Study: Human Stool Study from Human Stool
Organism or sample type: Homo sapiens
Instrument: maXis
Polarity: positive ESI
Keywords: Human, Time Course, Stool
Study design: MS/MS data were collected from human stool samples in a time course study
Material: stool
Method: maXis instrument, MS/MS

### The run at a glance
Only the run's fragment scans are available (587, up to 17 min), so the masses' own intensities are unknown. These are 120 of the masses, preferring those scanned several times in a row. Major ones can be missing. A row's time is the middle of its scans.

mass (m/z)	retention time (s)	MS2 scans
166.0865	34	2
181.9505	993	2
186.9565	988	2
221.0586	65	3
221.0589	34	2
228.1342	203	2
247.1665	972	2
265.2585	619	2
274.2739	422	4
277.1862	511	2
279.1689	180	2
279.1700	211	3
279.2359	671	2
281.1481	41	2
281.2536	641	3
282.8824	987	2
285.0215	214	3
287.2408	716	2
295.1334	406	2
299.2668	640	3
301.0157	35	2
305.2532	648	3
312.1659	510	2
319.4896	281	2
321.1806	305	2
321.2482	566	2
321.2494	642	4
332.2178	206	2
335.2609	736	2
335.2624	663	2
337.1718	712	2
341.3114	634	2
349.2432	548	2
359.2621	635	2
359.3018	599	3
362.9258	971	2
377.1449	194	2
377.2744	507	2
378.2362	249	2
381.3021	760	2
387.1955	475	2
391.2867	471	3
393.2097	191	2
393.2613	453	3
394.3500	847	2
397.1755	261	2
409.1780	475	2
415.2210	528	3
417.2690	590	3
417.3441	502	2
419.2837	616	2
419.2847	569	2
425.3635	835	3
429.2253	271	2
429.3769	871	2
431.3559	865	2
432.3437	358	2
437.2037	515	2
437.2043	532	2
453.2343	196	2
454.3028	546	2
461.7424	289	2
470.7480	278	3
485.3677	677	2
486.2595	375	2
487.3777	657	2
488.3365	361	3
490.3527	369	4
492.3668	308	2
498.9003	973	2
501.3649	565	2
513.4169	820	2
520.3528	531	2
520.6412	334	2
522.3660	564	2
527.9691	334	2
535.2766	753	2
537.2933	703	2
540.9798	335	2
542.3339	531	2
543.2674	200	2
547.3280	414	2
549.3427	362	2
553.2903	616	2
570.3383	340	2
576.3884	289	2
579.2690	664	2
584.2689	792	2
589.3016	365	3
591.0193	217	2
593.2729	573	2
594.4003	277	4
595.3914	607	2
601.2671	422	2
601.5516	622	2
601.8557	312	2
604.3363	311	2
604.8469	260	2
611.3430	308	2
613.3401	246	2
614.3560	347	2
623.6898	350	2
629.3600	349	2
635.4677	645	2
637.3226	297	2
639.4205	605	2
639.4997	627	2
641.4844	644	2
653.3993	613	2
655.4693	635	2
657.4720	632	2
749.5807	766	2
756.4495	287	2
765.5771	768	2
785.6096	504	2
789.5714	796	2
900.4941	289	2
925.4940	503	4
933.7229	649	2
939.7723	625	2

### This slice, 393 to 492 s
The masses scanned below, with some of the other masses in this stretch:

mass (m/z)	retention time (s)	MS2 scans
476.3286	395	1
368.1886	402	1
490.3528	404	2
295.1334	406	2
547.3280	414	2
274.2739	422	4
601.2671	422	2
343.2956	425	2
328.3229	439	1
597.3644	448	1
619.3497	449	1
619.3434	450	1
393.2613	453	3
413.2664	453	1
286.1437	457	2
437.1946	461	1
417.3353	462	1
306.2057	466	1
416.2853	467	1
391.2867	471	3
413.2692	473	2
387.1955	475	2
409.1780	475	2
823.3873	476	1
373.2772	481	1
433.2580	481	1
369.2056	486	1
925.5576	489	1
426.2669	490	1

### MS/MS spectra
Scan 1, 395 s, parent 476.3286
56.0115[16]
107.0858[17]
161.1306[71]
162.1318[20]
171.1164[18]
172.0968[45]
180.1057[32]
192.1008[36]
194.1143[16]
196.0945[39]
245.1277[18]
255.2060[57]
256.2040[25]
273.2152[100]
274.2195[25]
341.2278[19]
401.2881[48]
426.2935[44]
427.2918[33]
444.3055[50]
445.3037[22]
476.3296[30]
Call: Neutral losses: CH4O to 444.3055. Low-mass fragments fit 56.0115 C2H2NO+. No confident formula. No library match.

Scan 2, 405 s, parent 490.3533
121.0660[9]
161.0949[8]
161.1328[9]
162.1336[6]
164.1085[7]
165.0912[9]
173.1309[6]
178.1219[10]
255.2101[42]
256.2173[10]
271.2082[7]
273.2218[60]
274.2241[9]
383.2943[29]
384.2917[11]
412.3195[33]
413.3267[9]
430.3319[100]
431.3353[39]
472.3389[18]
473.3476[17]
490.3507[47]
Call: The ion is C29H48NO5+. Estimated probability 1.00.
Peaks:
  121.0660 C8H9O+
  161.0949 C11H13O+
  161.1328 C12H17+
  164.1085 C10H14NO+
  165.0912 C10H13O2+
  173.1309 C13H17+
  178.1219 C11H16NO+
  255.2101 C19H27+
  271.2082 C19H27O+
  273.2218 C19H29O+
  383.2943 C26H39O2+
  384.2917 C25H38NO2+
  412.3195 C27H42NO2+
  413.3267 C24H45O5+
  430.3319 C27H44NO3+
  472.3389 C29H46NO4+
  490.3507 precursor

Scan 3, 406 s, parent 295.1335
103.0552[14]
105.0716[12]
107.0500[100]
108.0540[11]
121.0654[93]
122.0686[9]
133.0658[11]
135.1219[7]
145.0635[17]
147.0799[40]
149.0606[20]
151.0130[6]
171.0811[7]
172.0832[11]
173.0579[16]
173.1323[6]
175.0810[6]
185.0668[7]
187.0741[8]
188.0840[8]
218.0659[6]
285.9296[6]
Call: The ion is C19H19O3+. Estimated probability 1.00.
Peaks:
  103.0552 C8H7+
  105.0716 C8H9+
  107.0500 C7H7O+
  121.0654 C8H9O+
  133.0658 C9H9O+
  145.0635 C10H9O+
  147.0799 C10H11O+
  149.0606 C9H9O2+
  171.0811 C12H11O+
  173.0579 C11H9O2+
  187.0741 C12H11O2+

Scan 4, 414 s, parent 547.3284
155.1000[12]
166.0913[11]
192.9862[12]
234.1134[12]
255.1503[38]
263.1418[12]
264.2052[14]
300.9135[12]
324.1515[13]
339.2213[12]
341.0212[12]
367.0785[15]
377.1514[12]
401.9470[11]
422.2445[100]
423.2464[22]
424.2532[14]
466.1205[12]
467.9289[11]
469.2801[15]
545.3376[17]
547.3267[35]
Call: Ion C32H43N4O4+, likely [M+H]+ of C32H42N4O4; structure open. A better scan would help confirm this. Estimated probability 0.72.
Peaks:
  234.1134 C13H16NO3+
  255.1503 C16H19N2O+
  264.2052 C15H26N3O+
  339.2213 C20H27N4O+
  377.1514 C22H21N2O4+
  469.2801 C26H37N4O4+
  547.3267 precursor

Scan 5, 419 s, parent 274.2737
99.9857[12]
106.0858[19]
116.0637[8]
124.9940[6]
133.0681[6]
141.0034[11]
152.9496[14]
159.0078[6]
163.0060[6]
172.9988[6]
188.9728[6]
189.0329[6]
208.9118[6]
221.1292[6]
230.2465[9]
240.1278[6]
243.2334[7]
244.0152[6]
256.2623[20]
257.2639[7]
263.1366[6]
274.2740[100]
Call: Ion formula probably C16H36NO2+.

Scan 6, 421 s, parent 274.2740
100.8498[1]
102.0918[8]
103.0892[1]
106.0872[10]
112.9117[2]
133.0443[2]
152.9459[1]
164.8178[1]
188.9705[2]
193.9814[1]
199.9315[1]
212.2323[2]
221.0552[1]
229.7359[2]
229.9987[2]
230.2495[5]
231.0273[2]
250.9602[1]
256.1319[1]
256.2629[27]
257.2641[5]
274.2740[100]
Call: The ion is C16H36NO2+. Estimated probability 0.93.
Peaks:
  102.0918 C5H12NO+
  106.0872 C4H12NO2+
  230.2495 C14H32NO+
  256.2629 C16H34NO+
  274.2740 precursor
Chance of each structure:
  Palmitic acid, CCCCCCCCCCCCCCCC(=O)O as [M+NH4]+: 0.23
  Lauryldiethanolamine, CCCCCCCCCCCCN(CCO)CCO as [M+H]+: 0.10
  something else: 0.67

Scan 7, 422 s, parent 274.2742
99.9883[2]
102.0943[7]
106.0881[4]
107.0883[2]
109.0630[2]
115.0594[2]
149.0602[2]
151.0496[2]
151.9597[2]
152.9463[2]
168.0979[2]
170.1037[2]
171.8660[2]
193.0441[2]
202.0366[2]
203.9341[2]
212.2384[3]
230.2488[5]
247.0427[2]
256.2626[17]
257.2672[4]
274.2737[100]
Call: The ion is C16H36NO2+. Estimated probability 0.96.
Peaks:
  106.0881 C4H12NO2+
  212.2384 C14H30N+
  230.2488 C14H32NO+
  256.2626 C16H34NO+
  274.2737 precursor
Chance of each structure:
  Palmitic acid, CCCCCCCCCCCCCCCC(=O)O as [M+NH4]+: 0.22
  Lauryldiethanolamine, CCCCCCCCCCCCN(CCO)CCO as [M+H]+: 0.08
  something else: 0.70

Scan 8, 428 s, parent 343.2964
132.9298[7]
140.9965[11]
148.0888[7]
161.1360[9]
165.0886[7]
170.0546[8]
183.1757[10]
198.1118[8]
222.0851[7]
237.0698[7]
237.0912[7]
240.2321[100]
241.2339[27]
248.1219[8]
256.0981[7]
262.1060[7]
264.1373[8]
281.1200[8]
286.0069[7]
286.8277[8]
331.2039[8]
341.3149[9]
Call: Ion formula probably C19H39N2O3+. Estimated probability 0.88.
Peaks:
  183.1757 C12H23O+
  240.2321 C15H30NO+

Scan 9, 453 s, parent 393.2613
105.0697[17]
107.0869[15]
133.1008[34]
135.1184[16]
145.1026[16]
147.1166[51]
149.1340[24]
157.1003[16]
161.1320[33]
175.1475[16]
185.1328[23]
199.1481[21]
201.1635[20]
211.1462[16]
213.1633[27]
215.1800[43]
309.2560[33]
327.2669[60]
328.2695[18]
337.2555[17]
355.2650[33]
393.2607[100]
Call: Ion formula probably C21H38NaO5+. Estimated probability 0.50.
Peaks:
  105.0697 C8H9+
  107.0869 C8H11+
  133.1008 C10H13+
  135.1184 C10H15+
  145.1026 C11H13+
  147.1166 C11H15+
  149.1340 C11H17+
  185.1328 C14H17+
  215.1800 C16H23+
  393.2607 precursor

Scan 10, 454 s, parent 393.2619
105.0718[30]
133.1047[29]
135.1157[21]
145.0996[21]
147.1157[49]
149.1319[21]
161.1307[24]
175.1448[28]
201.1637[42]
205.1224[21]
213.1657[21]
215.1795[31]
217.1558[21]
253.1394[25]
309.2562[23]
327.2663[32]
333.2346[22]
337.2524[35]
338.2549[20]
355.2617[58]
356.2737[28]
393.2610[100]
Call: Ion formula probably C23H37O5+. A better scan would help confirm this.

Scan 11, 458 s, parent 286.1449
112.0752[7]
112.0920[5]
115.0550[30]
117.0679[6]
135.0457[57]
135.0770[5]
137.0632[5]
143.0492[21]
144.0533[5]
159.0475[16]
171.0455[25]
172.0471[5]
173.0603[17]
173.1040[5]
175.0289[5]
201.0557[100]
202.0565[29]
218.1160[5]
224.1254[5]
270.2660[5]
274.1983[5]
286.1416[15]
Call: Level 3: C17H19NO3 | [M+H]+ | Piperine or isomer | O=C(C=CC=Cc1ccc2c(c1)OCO2)N1CCCCC1. (Alkaloids and derivatives).
Peaks:
  112.0752 C6H10NO+
  115.0550 C9H7+
  135.0457 C8H7O2+
  143.0492 C10H7O+
  171.0455 C11H7O2+
  173.0603 C11H9O2+
  201.0557 C12H9O3+
  218.1160 C13H16NO2+
  286.1416 precursor

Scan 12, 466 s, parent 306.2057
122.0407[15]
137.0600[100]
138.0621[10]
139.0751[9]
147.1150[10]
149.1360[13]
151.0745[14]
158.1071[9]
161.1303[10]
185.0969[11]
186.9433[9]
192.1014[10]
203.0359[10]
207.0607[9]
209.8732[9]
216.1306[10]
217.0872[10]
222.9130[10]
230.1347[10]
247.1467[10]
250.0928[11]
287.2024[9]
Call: Ion formula probably C18H28NO3+. Estimated probability 0.84. Likely class: Phenols.
Peaks:
  137.0600 C8H9O2+
  139.0751 C8H11O2+
  147.1150 C11H15+
  151.0745 C9H11O2+
  192.1014 C11H14NO2+

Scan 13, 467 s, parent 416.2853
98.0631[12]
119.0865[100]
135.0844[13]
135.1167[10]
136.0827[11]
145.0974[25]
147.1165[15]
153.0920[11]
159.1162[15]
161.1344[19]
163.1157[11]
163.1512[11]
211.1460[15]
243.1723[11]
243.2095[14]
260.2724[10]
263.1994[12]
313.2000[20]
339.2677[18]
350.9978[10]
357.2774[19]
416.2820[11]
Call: Ion C24H40NaO4+, likely [M+Na]+ of C24H40O4; structure open. The selected precursor is its M+1 isotope peak. Estimated probability 0.79.

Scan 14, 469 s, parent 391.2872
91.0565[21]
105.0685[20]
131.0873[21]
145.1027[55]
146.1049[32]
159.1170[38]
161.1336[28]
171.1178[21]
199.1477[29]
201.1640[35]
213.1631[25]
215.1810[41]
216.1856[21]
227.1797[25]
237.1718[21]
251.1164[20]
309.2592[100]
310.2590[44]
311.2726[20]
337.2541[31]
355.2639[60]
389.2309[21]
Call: Ion formula probably C24H39O4+. Estimated probability 0.84. Likely class: Steroids and steroid derivatives.
Peaks:
  105.0685 C8H9+
  131.0873 C10H11+
  145.1027 C11H13+
  159.1170 C12H15+
  161.1336 C12H17+
  171.1178 C13H15+
  199.1477 C15H19+
  201.1640 C15H21+
  213.1631 C16H21+
  215.1810 C16H23+
  227.1797 C17H23+
  309.2592 C23H33+
  311.2726 C23H35+
  337.2541 C24H33O+
  355.2639 C24H35O2+

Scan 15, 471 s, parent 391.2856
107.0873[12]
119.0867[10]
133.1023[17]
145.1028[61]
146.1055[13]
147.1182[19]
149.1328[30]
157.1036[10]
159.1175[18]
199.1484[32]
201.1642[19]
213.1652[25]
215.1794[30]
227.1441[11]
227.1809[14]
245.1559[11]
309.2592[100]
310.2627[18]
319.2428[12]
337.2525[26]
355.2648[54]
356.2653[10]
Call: Neutral formula C24H38O4 ([M+H]+); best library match 12-Ketolithocholic acid, SMILES CC(CCC(=O)O)C1CCC2C3CCC4CC(O)CCC4(C)C3CC(=O)C12C. Class: Steroids and steroid derivatives.
Peaks:
  107.0873 C8H11+
  119.0867 C9H11+
  133.1023 C10H13+
  145.1028 C11H13+
  147.1182 C11H15+
  149.1328 C11H17+
  159.1175 C12H15+
  199.1484 C15H19+
  201.1642 C15H21+
  213.1652 C16H21+
  215.1794 C16H23+
  227.1809 C17H23+
  245.1559 C16H21O2+
  309.2592 C23H33+
  319.2428 C24H31+
  337.2525 C24H33O+
  355.2648 C24H35O2+

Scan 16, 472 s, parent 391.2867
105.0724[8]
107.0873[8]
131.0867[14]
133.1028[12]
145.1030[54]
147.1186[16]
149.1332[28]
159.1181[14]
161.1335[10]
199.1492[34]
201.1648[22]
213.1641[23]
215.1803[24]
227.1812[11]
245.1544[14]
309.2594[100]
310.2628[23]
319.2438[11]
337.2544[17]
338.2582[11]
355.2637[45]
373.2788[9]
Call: Level 2: 12-Ketolithocholic acid | C24H38O4 | [M+H]+ | CC(CCC(=O)O)C1CCC2C3CCC4CC(O)CCC4(C)C3CC(=O)C12C.
Peaks:
  107.0873 C8H11+
  131.0867 C10H11+
  133.1028 C10H13+
  145.1030 C11H13+
  147.1186 C11H15+
  149.1332 C11H17+
  159.1181 C12H15+
  161.1335 C12H17+
  199.1492 C15H19+
  201.1648 C15H21+
  213.1641 C16H21+
  215.1803 C16H23+
  227.1812 C17H23+
  245.1544 C16H21O2+
  309.2594 C23H33+
  319.2438 C24H31+
  337.2544 C24H33O+
  355.2637 C24H35O2+

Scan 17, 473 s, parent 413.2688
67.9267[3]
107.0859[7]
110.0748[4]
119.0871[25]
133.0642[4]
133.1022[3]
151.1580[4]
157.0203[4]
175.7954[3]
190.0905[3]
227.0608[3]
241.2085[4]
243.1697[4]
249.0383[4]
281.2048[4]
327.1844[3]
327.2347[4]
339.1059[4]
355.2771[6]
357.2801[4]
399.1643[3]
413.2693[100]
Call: Comes out with scan 15, and the two masses fit one molecule, C24H38O4, as [M+H]+ there and [M+Na]+ here. So this ion is probably C24H38NaO4+.

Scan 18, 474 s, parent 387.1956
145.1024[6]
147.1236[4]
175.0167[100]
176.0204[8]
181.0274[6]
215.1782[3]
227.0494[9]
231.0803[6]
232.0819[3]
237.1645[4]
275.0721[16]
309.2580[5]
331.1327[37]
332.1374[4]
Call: Ion formula probably C19H32O6P+. Estimated probability 0.66.
Peaks:
  145.1024 C11H13+
  227.0494 C10H12O4P+
  231.0803 C10H16O4P+
  331.1327 C15H24O6P+
Chance of each structure for C19H31O6P [M+H]+:
  CC(C)(C)c1ccc(OP2(=O)OCC(CO)(CO)CO2)c(C(C)(C)C)c1 (in silico): 0.18
  something else: 0.82

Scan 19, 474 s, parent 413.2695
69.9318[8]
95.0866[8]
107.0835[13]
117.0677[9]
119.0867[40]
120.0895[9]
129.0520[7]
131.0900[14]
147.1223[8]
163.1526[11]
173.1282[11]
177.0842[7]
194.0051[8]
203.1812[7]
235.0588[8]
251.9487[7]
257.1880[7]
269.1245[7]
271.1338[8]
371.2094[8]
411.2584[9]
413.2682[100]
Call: Elutes with scan 15, and together they fit one molecule, C24H38O4, as [M+H]+ there and [M+Na]+ here. The ion is then C24H38NaO4+.

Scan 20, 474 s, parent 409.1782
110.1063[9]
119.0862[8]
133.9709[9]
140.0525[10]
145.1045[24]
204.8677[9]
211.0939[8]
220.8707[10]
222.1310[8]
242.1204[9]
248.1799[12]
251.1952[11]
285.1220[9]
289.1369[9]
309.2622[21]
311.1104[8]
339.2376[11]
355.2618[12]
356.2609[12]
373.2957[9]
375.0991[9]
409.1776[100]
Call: Ion formula probably C21H26N2NaO5+. Another ion of the same compound would help confirm this.

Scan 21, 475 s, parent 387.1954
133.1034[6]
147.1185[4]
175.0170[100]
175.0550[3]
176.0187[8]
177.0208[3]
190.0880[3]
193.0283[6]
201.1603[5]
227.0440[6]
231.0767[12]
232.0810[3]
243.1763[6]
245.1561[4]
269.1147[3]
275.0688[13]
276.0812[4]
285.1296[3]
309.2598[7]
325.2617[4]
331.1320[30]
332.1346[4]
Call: Ion formula probably C19H32O6P+.

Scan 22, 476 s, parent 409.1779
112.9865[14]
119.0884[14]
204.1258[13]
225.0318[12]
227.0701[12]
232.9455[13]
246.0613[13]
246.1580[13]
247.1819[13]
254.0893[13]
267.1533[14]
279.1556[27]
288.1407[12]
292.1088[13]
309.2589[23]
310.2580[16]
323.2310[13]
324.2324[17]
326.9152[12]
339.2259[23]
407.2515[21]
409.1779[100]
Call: Ion formula probably C21H26N2NaO5+. Another ion of the same compound would help confirm this.

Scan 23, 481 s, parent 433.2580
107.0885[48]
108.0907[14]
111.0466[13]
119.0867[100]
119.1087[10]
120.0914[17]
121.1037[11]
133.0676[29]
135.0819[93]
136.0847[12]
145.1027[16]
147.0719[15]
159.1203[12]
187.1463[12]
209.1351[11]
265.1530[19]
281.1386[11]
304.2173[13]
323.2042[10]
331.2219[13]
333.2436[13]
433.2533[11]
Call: Ion formula probably C25H37O6+. Estimated probability 0.55.
Peaks:
  119.0867 C9H11+
  135.0819 C9H11O+
  145.1027 C11H13+
  187.1463 C14H19+
  281.1386 C15H21O5+
  323.2042 C22H27O2+
  333.2436 C21H33O3+

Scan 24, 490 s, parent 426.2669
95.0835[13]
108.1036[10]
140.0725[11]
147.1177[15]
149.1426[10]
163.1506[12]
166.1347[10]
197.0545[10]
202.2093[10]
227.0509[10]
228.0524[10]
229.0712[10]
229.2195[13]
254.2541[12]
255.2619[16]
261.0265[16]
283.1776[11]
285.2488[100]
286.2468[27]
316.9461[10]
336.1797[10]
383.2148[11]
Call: Neutral losses: C2H8NO4P to 285.2488. Low-mass fragments fit 140.0725 C7H10NO2+. No confident formula. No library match.

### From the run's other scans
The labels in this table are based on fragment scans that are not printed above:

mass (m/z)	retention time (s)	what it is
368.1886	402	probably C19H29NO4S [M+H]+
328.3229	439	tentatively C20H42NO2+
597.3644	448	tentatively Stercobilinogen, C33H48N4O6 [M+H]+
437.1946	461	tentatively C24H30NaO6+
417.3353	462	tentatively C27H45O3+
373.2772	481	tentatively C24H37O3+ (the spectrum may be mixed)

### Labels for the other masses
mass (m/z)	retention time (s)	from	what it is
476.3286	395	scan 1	unlabelled
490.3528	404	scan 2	C29H48NO5+
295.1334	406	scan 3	C19H19O3+
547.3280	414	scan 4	probably C32H42N4O4 [M+H]+
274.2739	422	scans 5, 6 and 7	tentatively C16H36NO2+
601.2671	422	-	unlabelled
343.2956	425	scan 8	tentatively C19H39N2O3+
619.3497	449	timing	probably [M+Na]+ of the molecule that gives 597.3644 (tentatively Stercobilinogen)
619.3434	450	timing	probably [M+Na]+ of the molecule that gives 597.3644 (tentatively Stercobilinogen)
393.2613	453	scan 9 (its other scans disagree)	tentatively C21H38NaO5+
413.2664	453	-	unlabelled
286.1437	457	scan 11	tentatively Piperine or an isomer, C17H19NO3 [M+H]+
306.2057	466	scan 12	tentatively C18H28NO3+
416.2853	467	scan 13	perhaps an isotope peak of C24H40NaO4+
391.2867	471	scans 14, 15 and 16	putatively 12-Ketolithocholic acid, C24H38O4 [M+H]+
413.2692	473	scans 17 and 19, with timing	probably [M+Na]+ of the molecule that gives 391.2867 (putatively 12-Ketolithocholic acid)
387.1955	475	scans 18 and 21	tentatively C19H32O6P+
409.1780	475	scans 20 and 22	tentatively C21H26N2NaO5+
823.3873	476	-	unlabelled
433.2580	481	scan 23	tentatively C25H37O6+
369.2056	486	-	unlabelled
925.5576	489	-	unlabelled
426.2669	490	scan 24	unlabelled

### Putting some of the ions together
- At 448 s, 3 masses probably come from one molecule, tentatively Stercobilinogen (C33H48N4O6): 597.3644 [M+H]+, 619.3434 [M+Na]+ and 619.3497 [M+Na]+.
- At 471 s, 2 masses probably come from one molecule, putatively 12-Ketolithocholic acid (C24H38O4): 391.2867 [M+H]+ and 413.2692 [M+Na]+.